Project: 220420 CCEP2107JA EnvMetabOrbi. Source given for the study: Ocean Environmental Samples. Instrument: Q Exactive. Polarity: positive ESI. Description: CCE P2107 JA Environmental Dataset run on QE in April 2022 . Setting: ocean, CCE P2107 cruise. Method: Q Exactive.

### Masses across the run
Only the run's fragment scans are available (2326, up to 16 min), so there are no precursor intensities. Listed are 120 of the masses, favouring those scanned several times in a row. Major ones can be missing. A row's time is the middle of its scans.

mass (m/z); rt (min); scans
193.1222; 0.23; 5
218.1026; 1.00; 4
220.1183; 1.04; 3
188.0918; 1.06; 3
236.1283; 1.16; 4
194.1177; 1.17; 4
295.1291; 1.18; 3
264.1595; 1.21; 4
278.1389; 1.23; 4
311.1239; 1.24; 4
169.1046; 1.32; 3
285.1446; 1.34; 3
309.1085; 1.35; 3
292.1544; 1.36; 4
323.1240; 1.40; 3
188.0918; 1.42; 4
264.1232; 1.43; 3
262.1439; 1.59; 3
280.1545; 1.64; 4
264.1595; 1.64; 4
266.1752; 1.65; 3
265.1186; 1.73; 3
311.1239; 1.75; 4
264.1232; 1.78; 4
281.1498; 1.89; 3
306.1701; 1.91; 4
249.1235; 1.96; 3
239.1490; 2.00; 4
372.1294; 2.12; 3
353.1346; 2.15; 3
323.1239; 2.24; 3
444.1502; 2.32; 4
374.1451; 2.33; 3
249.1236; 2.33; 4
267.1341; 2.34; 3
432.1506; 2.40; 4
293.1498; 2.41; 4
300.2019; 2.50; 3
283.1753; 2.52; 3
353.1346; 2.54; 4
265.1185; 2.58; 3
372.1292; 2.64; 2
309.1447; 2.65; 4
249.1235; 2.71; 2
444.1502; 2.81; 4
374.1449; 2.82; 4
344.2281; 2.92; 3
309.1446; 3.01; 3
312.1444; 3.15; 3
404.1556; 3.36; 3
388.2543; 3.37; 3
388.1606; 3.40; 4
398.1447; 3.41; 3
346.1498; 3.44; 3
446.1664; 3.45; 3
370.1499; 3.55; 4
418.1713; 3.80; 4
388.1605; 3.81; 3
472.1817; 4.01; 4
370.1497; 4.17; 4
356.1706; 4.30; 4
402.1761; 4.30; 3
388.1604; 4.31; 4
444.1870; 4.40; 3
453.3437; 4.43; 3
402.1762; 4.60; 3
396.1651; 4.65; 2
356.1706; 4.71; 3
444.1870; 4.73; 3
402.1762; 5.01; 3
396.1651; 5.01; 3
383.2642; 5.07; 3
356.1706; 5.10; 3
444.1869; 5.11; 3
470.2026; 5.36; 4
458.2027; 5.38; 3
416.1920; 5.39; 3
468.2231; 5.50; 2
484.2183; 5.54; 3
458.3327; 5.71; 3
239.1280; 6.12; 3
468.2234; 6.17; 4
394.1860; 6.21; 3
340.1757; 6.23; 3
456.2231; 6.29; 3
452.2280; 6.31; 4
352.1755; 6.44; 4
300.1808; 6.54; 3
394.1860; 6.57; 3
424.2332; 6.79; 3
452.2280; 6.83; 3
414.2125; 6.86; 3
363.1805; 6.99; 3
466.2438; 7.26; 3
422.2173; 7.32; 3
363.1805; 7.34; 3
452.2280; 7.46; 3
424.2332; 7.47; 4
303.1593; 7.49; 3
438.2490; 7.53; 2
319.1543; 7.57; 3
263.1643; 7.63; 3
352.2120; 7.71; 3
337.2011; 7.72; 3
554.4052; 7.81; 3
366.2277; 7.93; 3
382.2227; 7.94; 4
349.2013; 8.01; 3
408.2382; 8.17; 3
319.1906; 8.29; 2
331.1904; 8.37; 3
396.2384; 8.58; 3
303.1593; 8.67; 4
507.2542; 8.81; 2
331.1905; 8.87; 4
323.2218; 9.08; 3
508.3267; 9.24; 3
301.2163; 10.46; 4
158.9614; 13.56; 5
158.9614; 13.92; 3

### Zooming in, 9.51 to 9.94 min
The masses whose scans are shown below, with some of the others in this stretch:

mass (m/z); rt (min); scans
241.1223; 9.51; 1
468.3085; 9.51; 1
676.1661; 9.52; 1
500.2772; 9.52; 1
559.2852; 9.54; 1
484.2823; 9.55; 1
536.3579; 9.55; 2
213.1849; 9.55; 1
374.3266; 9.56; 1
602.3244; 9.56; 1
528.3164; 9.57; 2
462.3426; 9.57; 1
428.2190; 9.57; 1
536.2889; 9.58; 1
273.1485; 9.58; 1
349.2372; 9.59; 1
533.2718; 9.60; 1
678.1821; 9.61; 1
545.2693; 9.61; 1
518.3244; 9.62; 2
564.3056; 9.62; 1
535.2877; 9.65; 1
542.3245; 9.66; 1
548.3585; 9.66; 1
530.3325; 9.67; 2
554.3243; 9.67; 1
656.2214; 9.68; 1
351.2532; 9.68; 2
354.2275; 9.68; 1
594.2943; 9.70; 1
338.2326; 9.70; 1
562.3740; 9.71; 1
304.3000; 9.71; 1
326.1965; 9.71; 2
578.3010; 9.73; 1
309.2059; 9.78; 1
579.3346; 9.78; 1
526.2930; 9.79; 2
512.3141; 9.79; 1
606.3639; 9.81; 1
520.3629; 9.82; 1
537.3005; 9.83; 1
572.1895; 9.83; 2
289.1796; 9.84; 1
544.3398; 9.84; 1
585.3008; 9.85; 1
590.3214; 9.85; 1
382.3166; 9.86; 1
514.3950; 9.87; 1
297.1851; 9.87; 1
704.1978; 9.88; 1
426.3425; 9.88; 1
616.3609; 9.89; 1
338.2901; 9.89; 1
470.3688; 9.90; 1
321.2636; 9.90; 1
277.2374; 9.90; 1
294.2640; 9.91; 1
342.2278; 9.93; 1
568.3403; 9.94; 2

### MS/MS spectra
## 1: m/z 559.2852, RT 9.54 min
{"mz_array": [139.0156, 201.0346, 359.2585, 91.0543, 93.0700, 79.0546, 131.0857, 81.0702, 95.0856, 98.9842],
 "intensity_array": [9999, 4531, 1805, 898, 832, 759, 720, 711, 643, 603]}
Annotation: Ion formula probably C28H48O7PS+. (p = 0.85).
Fragment ions:
- 79.0546: C6H7+
- 81.0702: C6H9+
- 91.0543: C7H7+
- 93.0700: C7H9+
- 95.0856: C7H11+
- 98.9842: H4O4P+
- 131.0857: C10H11+
- 139.0156: C3H8O4P+
- 359.2585: C23H35O3+

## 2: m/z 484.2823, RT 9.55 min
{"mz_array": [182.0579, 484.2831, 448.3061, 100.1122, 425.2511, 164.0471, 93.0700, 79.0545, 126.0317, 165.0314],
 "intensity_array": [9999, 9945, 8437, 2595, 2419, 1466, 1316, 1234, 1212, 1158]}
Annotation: Losses from the precursor: HCl to 448.3061. Low-mass fragments fit 100.1122 C6H14N+, 93.0700 C7H9+, 79.0545 C6H7+. No formula scored well. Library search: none.

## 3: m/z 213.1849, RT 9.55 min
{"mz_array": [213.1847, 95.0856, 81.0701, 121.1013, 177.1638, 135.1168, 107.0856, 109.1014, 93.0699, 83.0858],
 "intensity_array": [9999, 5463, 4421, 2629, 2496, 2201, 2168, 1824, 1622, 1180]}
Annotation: Composition C13H25O2+; not identified further. (p = 1.00).
Fragment ions:
- 81.0701: C6H9+
- 83.0858: C6H11+
- 93.0699: C7H9+
- 95.0856: C7H11+
- 107.0856: C8H11+
- 109.1014: C8H13+
- 135.1168: C10H15+
- 177.1638: C13H21+ loss of 2 H2O
- 213.1847: C13H25O2+ precursor

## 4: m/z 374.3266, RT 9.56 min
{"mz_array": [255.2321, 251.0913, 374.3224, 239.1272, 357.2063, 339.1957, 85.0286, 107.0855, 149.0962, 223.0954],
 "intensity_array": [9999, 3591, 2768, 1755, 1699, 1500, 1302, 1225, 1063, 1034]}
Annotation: Ion formula probably C21H44NO4+. (p = 0.56).
Fragment ions:
- 85.0286: C4H5O2+
- 107.0855: C8H11+
- 149.0962: C10H13O+
- 255.2321: C16H31O2+
- 374.3224: C21H44NO4+ precursor
Ranked candidates for C21H44NO4 [M]+:
- bis(2-hydroxyethyl)-methyl-(2-tetradecanoyloxyethyl)azanium, CCCCCCCCCCCCCC(=O)OCC[N+](C)(CCO)CCO 0.27
- other 0.73

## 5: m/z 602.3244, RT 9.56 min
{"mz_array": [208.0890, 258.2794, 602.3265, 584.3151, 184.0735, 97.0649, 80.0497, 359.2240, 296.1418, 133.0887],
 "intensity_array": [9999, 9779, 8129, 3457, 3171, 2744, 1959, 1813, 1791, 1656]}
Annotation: Losses from the precursor: H2O to 584.3151. Formula candidates: C33H49NO7P+ 0.85. Top candidate: [M+H]+ of C33H48NO7P. If C33H49NO7P+: fragment formulas: 584.3151 C33H47NO6P+, 296.1418 C15H23NO3P+, 258.2794 C16H36NO+, 184.0735 C5H15NO4P+, 97.0649 C6H9O+, 80.0497 C5H6N+. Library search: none.

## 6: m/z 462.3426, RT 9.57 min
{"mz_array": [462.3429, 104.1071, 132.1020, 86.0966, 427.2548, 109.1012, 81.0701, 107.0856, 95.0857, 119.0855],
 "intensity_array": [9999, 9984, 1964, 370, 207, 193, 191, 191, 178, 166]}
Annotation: [M+H]+ of C24H47NO7; a weak lead is LDGCC 14:0, CCCCCCCCCCCCCC(=O)OCC(O)COC(OCC[N+](C)(C)C)C(=O)[O-] or something close to it. (p = 0.63).
Fragment ions:
- 104.1071: C5H14NO+
- 132.1020: C6H14NO2+
- 462.3429: C24H48NO7+ precursor

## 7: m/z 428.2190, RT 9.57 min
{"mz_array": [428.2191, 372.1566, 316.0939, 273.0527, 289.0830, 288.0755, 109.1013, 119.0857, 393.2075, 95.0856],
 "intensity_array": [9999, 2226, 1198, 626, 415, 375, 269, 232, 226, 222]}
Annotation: Reads as metal adduct ion. (p = 0.66)

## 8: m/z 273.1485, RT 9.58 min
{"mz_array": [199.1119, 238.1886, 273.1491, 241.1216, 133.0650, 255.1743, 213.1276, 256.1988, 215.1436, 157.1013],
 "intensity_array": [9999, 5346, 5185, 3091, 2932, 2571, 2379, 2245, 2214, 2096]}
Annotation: Composition C17H21O3+; not identified further. (p = 0.99).
Fragment ions:
- 133.0650: C9H9O+
- 157.1013: C12H13+
- 199.1119: C14H15O+ loss of C3H6O2
- 213.1276: C15H17O+ loss of C2H4O2
- 215.1436: C15H19O+ loss of C2H2O2
- 241.1216: C16H17O2+ loss of CH4O
- 273.1491: C17H21O3+ precursor

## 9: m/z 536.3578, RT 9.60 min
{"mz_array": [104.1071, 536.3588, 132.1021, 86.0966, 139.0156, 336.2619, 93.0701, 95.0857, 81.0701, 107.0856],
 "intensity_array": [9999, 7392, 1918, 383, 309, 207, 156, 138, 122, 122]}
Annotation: Likely LDGCC 20:5, CCC=CCC=CCC=CCC=CCC=CCCCC(=O)OCC(O)COC(OCC[N+](C)(C)C)C(=O)[O-] or a close isomer (C30H49NO7, [M+H]+). A better scan would help confirm this. (p = 0.73).
Fragment ions:
- 104.1071: C5H14NO+
- 132.1021: C6H14NO2+
- 536.3588: C30H50NO7+ precursor

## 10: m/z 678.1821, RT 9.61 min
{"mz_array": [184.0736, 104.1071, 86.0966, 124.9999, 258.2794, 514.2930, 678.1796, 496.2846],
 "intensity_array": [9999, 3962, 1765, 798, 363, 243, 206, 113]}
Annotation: Low-mass fragments fit 104.1071 C5H14NO+, 86.0966 C5H12N+. No formula scored well. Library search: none.

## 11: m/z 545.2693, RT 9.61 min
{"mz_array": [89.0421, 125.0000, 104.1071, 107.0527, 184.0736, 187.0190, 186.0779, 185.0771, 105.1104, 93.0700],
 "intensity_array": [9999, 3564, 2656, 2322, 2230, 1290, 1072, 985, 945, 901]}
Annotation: Low-mass fragments fit 104.1071 C5H14NO+, 93.0700 C7H9+. No formula scored well. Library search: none.

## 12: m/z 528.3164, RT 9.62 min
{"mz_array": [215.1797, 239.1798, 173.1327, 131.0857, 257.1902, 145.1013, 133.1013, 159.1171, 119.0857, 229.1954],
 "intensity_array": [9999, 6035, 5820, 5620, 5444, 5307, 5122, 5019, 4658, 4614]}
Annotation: Ion formula probably C27H46NO9+. (p = 0.60).
Fragment ions:
- 119.0857: C9H11+
- 131.0857: C10H11+
- 133.1013: C10H13+
- 145.1013: C11H13+
- 159.1171: C12H15+
- 173.1327: C13H17+
- 215.1797: C16H23+
- 229.1954: C17H25+
- 239.1798: C18H23+
- 257.1902: C18H25O+

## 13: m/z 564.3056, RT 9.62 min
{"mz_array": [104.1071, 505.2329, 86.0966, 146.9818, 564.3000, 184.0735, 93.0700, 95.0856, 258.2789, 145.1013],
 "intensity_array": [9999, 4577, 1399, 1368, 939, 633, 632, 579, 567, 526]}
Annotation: Likely the lipid LPC 20:5 (C28H48NO7P, [M+Na]+). (p = 0.72).
Fragment ions:
- 86.0966: C5H12N+
- 93.0700: C7H9+
- 95.0856: C7H11+
- 104.1071: C5H14NO+
- 145.1013: C11H13+
- 146.9818: C2H5NaO4P+
- 258.2789: C16H36NO+
- 505.2329: C25H39NaO7P+ loss of C3H9N
- 564.3000: C28H48NNaO7P+ precursor

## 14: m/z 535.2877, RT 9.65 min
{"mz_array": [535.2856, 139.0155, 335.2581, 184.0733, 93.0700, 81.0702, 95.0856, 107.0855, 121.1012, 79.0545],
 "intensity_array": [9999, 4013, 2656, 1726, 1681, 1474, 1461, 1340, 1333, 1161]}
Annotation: Low-mass fragments fit 121.1012 C9H13+, 107.0855 C8H11+, 95.0856 C7H11+, 93.0700 C7H9+, 81.0702 C6H9+, 79.0545 C6H7+. No formula scored well. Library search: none.

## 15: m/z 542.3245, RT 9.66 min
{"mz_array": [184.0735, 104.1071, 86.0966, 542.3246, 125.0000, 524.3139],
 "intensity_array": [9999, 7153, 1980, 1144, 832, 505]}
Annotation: Elutes with scan 13, and together they fit one molecule, C28H48NO7P, as [M+Na]+ there and [M+H]+ here. LPC 20:5, C28H48NO7P, [M+H]+; lysophosphatidylcholine by its class-specific fragments. The chain is known only by its carbons and double bonds.
Fragment ions:
- 86.0966: C5H12N+
- 104.1071: C5H14NO+
- 125.0000: C2H6O4P+
- 184.0735: C5H15NO4P+
- 524.3139: C28H47NO6P+ loss of H2O
- 542.3246: C28H49NO7P+ precursor

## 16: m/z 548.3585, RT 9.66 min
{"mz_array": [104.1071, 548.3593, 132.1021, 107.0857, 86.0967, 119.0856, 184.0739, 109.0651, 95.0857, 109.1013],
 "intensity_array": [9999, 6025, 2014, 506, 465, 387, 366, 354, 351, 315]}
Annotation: Formula candidates: C31H50NO7+ 0.87. If C31H50NO7+: assigned product ions: 132.1021 C6H14NO2+, 107.0857 C8H11+, 104.1071 C5H14NO+, 86.0967 C5H12N+. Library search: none.

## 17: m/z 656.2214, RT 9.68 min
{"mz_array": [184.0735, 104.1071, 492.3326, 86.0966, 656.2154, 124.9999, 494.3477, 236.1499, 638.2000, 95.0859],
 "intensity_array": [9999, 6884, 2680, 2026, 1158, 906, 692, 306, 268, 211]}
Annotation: Low-mass fragments fit 104.1071 C5H14NO+, 86.0966 C5H12N+. Formula candidates: C33H35N3NaO10+ 0.17. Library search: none.

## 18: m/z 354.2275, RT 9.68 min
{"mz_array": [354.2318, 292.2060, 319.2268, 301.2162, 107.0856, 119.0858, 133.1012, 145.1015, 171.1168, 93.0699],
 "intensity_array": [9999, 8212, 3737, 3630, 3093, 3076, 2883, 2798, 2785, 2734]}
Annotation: Low-mass fragments fit 145.1015 C11H13+, 133.1012 C10H13+, 119.0858 C9H11+, 107.0856 C8H11+, 93.0699 C7H9+. No formula scored well. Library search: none.

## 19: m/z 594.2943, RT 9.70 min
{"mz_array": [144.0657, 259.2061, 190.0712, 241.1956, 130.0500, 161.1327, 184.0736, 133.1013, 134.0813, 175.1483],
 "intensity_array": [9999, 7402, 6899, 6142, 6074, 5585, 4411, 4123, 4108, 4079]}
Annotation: Formula candidates: C27H48NO11S+ 0.80. If C27H48NO11S+: fragment formulas: 259.2061 C18H27O+, 241.1956 C18H25+, 190.0712 C7H12NO5+, 175.1483 C13H19+, 161.1327 C12H17+, 144.0657 C6H10NO3+, 134.0813 C5H12NO3+, 133.1013 C10H13+, 130.0500 C5H8NO3+. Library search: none.

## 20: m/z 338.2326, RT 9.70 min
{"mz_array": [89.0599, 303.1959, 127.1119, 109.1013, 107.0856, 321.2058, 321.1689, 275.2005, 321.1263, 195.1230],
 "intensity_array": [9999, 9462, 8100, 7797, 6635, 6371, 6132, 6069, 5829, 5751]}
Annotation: Composition C19H32NO4+; not identified further. (p = 0.93).
Fragment ions:
- 107.0856: C8H11+
- 109.1013: C8H13+
- 127.1119: C8H15O+
- 275.2005: C18H27O2+ loss of CH5NO2
- 303.1959: C19H27O3+ loss of H2O + NH3
- 321.2058: C19H29O4+ loss of NH3

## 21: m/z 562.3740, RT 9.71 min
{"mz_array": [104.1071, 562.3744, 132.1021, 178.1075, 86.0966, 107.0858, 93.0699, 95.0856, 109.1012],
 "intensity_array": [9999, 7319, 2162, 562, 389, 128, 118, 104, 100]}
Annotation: Ion formula probably C32H52NO7+. (p = 0.85).
Fragment ions:
- 104.1071: C5H14NO+
- 132.1021: C6H14NO2+
- 178.1075: C7H16NO4+
- 562.3744: C32H52NO7+ precursor

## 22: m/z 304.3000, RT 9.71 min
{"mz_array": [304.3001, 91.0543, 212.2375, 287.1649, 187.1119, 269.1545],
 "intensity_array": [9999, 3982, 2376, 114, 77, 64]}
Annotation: Composition C21H38N+; not identified further. (p = 1.00).
Fragment ions:
- 91.0543: C7H7+
- 212.2375: C14H30N+ loss of C7H8
- 304.3001: C21H38N+ precursor

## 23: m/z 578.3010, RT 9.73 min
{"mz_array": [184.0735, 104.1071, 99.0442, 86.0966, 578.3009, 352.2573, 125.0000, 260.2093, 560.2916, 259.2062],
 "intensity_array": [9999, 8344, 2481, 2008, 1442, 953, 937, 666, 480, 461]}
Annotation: Low-mass fragments fit 104.1071 C5H14NO+, 99.0442 C5H7O2+, 86.0966 C5H12N+. No formula scored well. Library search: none.

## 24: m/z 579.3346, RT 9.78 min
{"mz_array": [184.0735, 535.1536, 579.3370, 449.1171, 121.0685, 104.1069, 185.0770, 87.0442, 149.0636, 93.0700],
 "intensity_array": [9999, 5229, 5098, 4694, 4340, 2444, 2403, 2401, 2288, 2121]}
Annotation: Low-mass fragments fit 104.1069 C5H14NO+, 93.0700 C7H9+, 87.0442 C4H7O2+. No formula scored well. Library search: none.

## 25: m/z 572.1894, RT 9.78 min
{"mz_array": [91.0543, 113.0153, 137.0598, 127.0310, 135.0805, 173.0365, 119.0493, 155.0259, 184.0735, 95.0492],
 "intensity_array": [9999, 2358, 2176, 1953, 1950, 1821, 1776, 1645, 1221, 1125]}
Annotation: Low-mass fragments fit 137.0598 C8H9O2+, 135.0805 C9H11O+, 95.0492 C6H7O+, 91.0543 C7H7+. Formula candidates: C25H35NO12P+ 0.32. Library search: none.

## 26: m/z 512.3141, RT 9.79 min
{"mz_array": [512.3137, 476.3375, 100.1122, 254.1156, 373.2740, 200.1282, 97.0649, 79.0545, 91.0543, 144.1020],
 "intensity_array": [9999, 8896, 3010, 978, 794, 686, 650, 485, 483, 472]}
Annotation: Losses from the precursor: HCl to 476.3375. Low-mass fragments fit 144.1020 C7H14NO2+, 100.1122 C6H14N+, 97.0649 C6H9O+, 91.0543 C7H7+, 79.0545 C6H7+. No formula scored well. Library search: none.

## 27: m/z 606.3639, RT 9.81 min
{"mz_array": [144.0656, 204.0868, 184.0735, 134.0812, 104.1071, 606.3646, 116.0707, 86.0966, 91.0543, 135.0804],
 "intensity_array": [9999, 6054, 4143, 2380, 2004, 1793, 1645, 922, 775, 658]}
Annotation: Formula candidates: C33H52NO9+ 0.80. If C33H52NO9+: peaks explained: 204.0868 C8H14NO5+, 135.0804 C9H11O+, 91.0543 C7H7+. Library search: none.

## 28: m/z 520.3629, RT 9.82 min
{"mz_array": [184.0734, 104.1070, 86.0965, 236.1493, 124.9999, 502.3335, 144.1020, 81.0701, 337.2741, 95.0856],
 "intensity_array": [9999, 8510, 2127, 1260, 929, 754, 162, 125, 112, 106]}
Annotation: Level 3: LDGTS 20:5 | C30H49NO6 | [M+H]+. The chain is known only by its carbons and double bonds.
Fragment ions:
- 236.1493: C10H22NO5+

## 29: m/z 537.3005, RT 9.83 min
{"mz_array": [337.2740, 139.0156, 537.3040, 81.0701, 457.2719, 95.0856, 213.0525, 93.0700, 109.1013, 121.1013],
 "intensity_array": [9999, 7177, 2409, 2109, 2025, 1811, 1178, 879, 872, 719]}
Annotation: Low-mass fragments fit 121.1013 C9H13+, 109.1013 C8H13+, 95.0856 C7H11+, 93.0700 C7H9+, 81.0701 C6H9+. No formula scored well. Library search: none.

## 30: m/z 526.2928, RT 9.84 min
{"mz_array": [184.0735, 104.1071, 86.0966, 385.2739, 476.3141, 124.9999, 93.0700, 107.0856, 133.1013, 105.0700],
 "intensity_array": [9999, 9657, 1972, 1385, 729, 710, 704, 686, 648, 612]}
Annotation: Composition C27H45NO7P+; not identified further. (p = 0.99).
Fragment ions:
- 86.0966: C5H12N+
- 93.0700: C7H9+
- 104.1071: C5H14NO+
- 105.0700: C8H9+
- 107.0856: C8H11+
- 124.9999: C2H6O4P+
- 133.1013: C10H13+
- 184.0735: C5H15NO4P+
- 385.2739: C25H37O3+

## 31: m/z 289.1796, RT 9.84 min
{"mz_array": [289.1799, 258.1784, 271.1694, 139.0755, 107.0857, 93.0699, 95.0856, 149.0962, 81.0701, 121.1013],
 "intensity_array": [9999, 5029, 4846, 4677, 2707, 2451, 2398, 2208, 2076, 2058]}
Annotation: Composition C18H25O3+; not identified further. (p = 0.96).
Fragment ions:
- 81.0701: C6H9+
- 93.0699: C7H9+
- 95.0856: C7H11+
- 107.0857: C8H11+
- 121.1013: C9H13+
- 139.0755: C8H11O2+
- 149.0962: C10H13O+
- 271.1694: C18H23O2+ loss of H2O
- 289.1799: C18H25O3+ precursor

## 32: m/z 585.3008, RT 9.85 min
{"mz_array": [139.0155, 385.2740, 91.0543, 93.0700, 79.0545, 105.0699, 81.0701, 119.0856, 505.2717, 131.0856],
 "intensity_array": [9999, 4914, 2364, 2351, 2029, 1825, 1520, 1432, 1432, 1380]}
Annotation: Low-mass fragments fit 131.0856 C10H11+, 119.0856 C9H11+, 105.0699 C8H9+, 93.0700 C7H9+, 91.0543 C7H7+, 81.0701 C6H9+, 79.0545 C6H7+. No formula scored well. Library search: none.

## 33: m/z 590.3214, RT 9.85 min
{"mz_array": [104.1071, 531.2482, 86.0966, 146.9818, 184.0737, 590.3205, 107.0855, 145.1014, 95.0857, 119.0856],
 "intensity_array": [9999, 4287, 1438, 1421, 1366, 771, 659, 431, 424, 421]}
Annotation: A weak lead: LPC 22:6, C30H50NO7P, [M+Na]+. (p = 0.67).
Fragment ions:
- 86.0966: C5H12N+
- 95.0857: C7H11+
- 104.1071: C5H14NO+
- 107.0855: C8H11+
- 119.0856: C9H11+
- 145.1014: C11H13+
- 146.9818: C2H5NaO4P+
- 531.2482: C27H41NaO7P+ loss of C3H9N
- 590.3205: C30H50NNaO7P+ precursor

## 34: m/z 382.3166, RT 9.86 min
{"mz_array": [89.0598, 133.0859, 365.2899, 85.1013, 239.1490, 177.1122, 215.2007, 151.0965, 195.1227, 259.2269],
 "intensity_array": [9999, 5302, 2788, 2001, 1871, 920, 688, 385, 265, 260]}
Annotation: Ion C19H44NO6+, likely [M+NH4]+ of C19H40O6; structure open. (p = 1.00).
Fragment ions:
- 85.1013: C6H13+
- 89.0598: C4H9O2+
- 133.0859: C6H13O3+
- 177.1122: C8H17O4+
- 239.1490: C10H23O6+
- 365.2899: C19H41O6+ loss of NH3

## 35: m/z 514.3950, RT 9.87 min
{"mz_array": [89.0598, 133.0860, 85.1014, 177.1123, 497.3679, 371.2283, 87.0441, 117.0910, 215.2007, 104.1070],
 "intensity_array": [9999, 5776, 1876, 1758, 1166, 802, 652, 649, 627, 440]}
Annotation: Tentatively CCCCCCCCCOCCOCCOCCOCCOCCOCCOCCOCCO (C25H52O9, [M+NH4]+). (p = 0.63).
Fragment ions:
- 85.1014: C6H13+
- 87.0441: C4H7O2+
- 89.0598: C4H9O2+
- 117.0910: C6H13O2+
- 133.0860: C6H13O3+
- 177.1123: C8H17O4+
- 215.2007: C13H27O2+
- 371.2283: C16H35O9+
- 497.3679: C25H53O9+ loss of NH3
Ranked candidates for C25H52O9 [M+NH4]+:
- CCCCCCCCCOCCOCCOCCOCCOCCOCCOCCOCCO 0.63
- other 0.37

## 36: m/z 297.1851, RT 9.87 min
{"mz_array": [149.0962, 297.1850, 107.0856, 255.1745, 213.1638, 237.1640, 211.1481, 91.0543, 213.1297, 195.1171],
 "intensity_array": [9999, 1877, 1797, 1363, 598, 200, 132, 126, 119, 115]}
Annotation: Composition C20H25O2+; not identified further. (p = 1.00).
Fragment ions:
- 107.0856: C8H11+
- 149.0962: C10H13O+
- 213.1638: C16H21+ loss of C4H4O2
- 255.1745: C18H23O+ loss of C2H2O
- 297.1850: C20H25O2+ precursor

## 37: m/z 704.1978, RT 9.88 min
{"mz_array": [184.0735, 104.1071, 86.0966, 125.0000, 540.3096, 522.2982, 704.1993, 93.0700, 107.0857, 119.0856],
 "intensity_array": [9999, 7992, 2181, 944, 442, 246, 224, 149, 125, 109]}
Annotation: Low-mass fragments fit 104.1071 C5H14NO+, 86.0966 C5H12N+. No formula scored well. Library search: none.

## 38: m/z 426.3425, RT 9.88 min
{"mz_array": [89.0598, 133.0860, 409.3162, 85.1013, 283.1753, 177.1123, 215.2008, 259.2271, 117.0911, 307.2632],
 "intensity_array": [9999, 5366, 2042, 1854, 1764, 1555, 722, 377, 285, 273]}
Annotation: Tentatively CCCCCCCCCOCCOCCOCCOCCOCCOCCO (C21H44O7, [M+NH4]+). (p = 0.66).
Fragment ions:
- 85.1013: C6H13+
- 89.0598: C4H9O2+
- 133.0860: C6H13O3+
- 177.1123: C8H17O4+
- 215.2008: C13H27O2+
- 283.1753: C12H27O7+
- 409.3162: C21H45O7+ loss of NH3
Ranked candidates for C21H44O7 [M+NH4]+:
- CCCCCCCCCOCCOCCOCCOCCOCCOCCO 0.66
- other 0.34

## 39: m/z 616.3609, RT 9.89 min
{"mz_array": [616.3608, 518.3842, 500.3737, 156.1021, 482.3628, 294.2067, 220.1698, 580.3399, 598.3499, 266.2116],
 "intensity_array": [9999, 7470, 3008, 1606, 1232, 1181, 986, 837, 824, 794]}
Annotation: Losses from the precursor: H2O to 598.3499, 2 H2O to 580.3399, H3PO4 to 518.3842. Low-mass fragments fit 156.1021 C8H14NO2+. Formula candidates: C33H55KNO7+ 0.27. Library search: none.

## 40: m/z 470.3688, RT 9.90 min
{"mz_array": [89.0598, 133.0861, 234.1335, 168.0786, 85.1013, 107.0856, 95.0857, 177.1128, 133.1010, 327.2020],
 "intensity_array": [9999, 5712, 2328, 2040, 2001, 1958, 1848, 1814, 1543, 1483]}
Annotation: Composition C23H52NO8+; not identified further. (p = 1.00).
Fragment ions:
- 85.1013: C6H13+
- 89.0598: C4H9O2+
- 95.0857: C7H11+
- 107.0856: C8H11+
- 133.0861: C6H13O3+
- 133.1010: C10H13+
- 168.0786: C9H12O3+•
- 177.1128: C8H17O4+
- 234.1335: C10H20NO5+
- 327.2020: C14H31O8+

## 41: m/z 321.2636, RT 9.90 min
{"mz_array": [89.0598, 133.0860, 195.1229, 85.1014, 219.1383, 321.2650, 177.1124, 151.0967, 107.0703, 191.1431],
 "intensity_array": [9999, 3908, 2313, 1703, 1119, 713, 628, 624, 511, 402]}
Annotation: [M+H]+ of C17H36O5; a weak lead is 2-[2-[2-(2-nonoxyethoxy)ethoxy]ethoxy]ethanol, CCCCCCCCCOCCOCCOCCOCCO or something close to it. (p = 0.51).
Fragment ions:
- 85.1014: C6H13+
- 107.0703: C4H11O3+
- 151.0967: C6H15O4+
- 195.1229: C8H19O5+
- 321.2650: C17H37O5+ precursor
Ranked candidates for C17H36O5 [M+H]+:
- 2-[2-[2-(2-nonoxyethoxy)ethoxy]ethoxy]ethanol, CCCCCCCCCOCCOCCOCCOCCO 0.20
- other 0.80

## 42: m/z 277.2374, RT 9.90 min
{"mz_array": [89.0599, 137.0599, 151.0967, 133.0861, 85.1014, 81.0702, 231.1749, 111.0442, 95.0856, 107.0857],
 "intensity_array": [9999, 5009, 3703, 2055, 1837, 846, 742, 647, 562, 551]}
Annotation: Ion C15H33O4+, likely [M+H]+ of C15H32O4; structure open. (p = 0.99).
Fragment ions:
- 81.0702: C6H9+
- 85.1014: C6H13+
- 95.0856: C7H11+
- 107.0857: C8H11+
- 151.0967: C6H15O4+
Ranked candidates for C15H32O4 [M+H]+:
- 2-[2-(2-nonoxyethoxy)ethoxy]ethanol, CCCCCCCCCOCCOCCOCCO 0.44
- other 0.56

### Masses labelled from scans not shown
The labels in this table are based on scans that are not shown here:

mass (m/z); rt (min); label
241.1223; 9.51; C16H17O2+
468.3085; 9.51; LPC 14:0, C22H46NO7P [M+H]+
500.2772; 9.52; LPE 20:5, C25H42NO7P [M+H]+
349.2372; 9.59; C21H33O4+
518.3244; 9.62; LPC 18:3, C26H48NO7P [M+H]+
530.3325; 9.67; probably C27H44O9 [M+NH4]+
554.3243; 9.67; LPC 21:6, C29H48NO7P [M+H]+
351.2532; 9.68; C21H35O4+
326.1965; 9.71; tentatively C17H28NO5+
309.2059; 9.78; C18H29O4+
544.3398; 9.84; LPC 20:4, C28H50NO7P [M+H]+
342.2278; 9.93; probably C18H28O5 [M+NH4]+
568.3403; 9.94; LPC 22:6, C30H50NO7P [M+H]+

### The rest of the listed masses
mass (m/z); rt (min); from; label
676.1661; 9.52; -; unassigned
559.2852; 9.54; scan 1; tentatively C28H48O7PS+
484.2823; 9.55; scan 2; unassigned
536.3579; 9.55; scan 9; likely LDGCC 20:5 or an isomer, C30H49NO7 [M+H]+
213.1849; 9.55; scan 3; C13H25O2+
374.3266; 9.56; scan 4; tentatively C21H44NO4+
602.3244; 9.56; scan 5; unassigned
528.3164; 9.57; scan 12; tentatively C27H46NO9+
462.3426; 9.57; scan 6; tentatively LDGCC 14:0 or an isomer, C24H47NO7 [M+H]+
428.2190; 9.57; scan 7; probably a metal adduct ion
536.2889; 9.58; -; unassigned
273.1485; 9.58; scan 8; C17H21O3+
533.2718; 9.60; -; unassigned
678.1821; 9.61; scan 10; unassigned
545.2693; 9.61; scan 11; unassigned
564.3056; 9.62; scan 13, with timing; probably [M+Na]+ of the molecule that gives 542.3245 (LPC 20:5)
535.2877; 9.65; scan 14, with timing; probably [M+Na]+ of the molecule that gives 530.3325 (C27H44O9)
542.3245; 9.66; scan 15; LPC 20:5, C28H48NO7P [M+H]+
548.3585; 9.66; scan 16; unassigned
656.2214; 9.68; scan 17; unassigned
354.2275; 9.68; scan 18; unassigned
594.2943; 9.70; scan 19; unassigned
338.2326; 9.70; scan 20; C19H32NO4+
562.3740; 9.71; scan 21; tentatively C32H52NO7+
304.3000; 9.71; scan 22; C21H38N+
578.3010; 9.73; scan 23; unassigned
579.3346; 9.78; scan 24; unassigned
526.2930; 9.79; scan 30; C27H45NO7P+
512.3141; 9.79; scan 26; unassigned
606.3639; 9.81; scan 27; unassigned
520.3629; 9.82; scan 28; LDGTS 20:5, C30H49NO6 [M+H]+
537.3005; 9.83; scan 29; unassigned
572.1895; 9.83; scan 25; unassigned
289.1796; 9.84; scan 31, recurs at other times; C18H25O3+ (perhaps background, or a peak's tail)
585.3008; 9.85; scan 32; unassigned
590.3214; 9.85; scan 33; tentatively LPC 22:6, C30H50NO7P [M+Na]+
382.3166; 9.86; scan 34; probably C19H40O6 [M+NH4]+, in a PEG-type series, so probably a contaminant
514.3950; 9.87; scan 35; tentatively CCCCCCCCCOCCOCCOCCOCCOCCOCCOCCOCCO, C25H52O9 [M+NH4]+, usually a lab contaminant
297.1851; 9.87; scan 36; C20H25O2+
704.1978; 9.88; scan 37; unassigned
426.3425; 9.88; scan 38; tentatively CCCCCCCCCOCCOCCOCCOCCOCCOCCO, C21H44O7 [M+NH4]+, usually a lab contaminant
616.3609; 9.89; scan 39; unassigned
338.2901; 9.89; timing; probably [M+NH4]+ of the molecule that gives 321.2636 (C17H36O5), usually a lab contaminant
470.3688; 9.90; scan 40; C23H52NO8+, in a PEG-type series, so probably a contaminant
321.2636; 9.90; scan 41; tentatively 2-[2-[2-(2-nonoxyethoxy)ethoxy]ethoxy]ethanol or an isomer, C17H36O5 [M+H]+, usually a lab contaminant
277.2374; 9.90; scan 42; probably C15H32O4 [M+H]+
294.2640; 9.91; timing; probably [M+NH4]+ of the molecule that gives 277.2374 (C15H32O4)

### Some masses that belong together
- At 9.66 min, 2 masses probably come from one molecule, LPC 20:5 (C28H48NO7P): 542.3245 [M+H]+ and 564.3056 [M+Na]+.
- At 9.67 min, 2 masses probably come from one molecule, C27H44O9: 530.3325 [M+NH4]+ and 535.2877 [M+Na]+.
- At 9.90 min, 2 masses probably come from one molecule, tentatively 2-[2-[2-(2-nonoxyethoxy)ethoxy]ethoxy]ethanol or an isomer (C17H36O5), usually a lab contaminant: 321.2636 [M+H]+ and 338.2901 [M+NH4]+.
- At 9.90 min, 2 masses probably come from one molecule, C15H32O4: 277.2374 [M+H]+ and 294.2640 [M+NH4]+.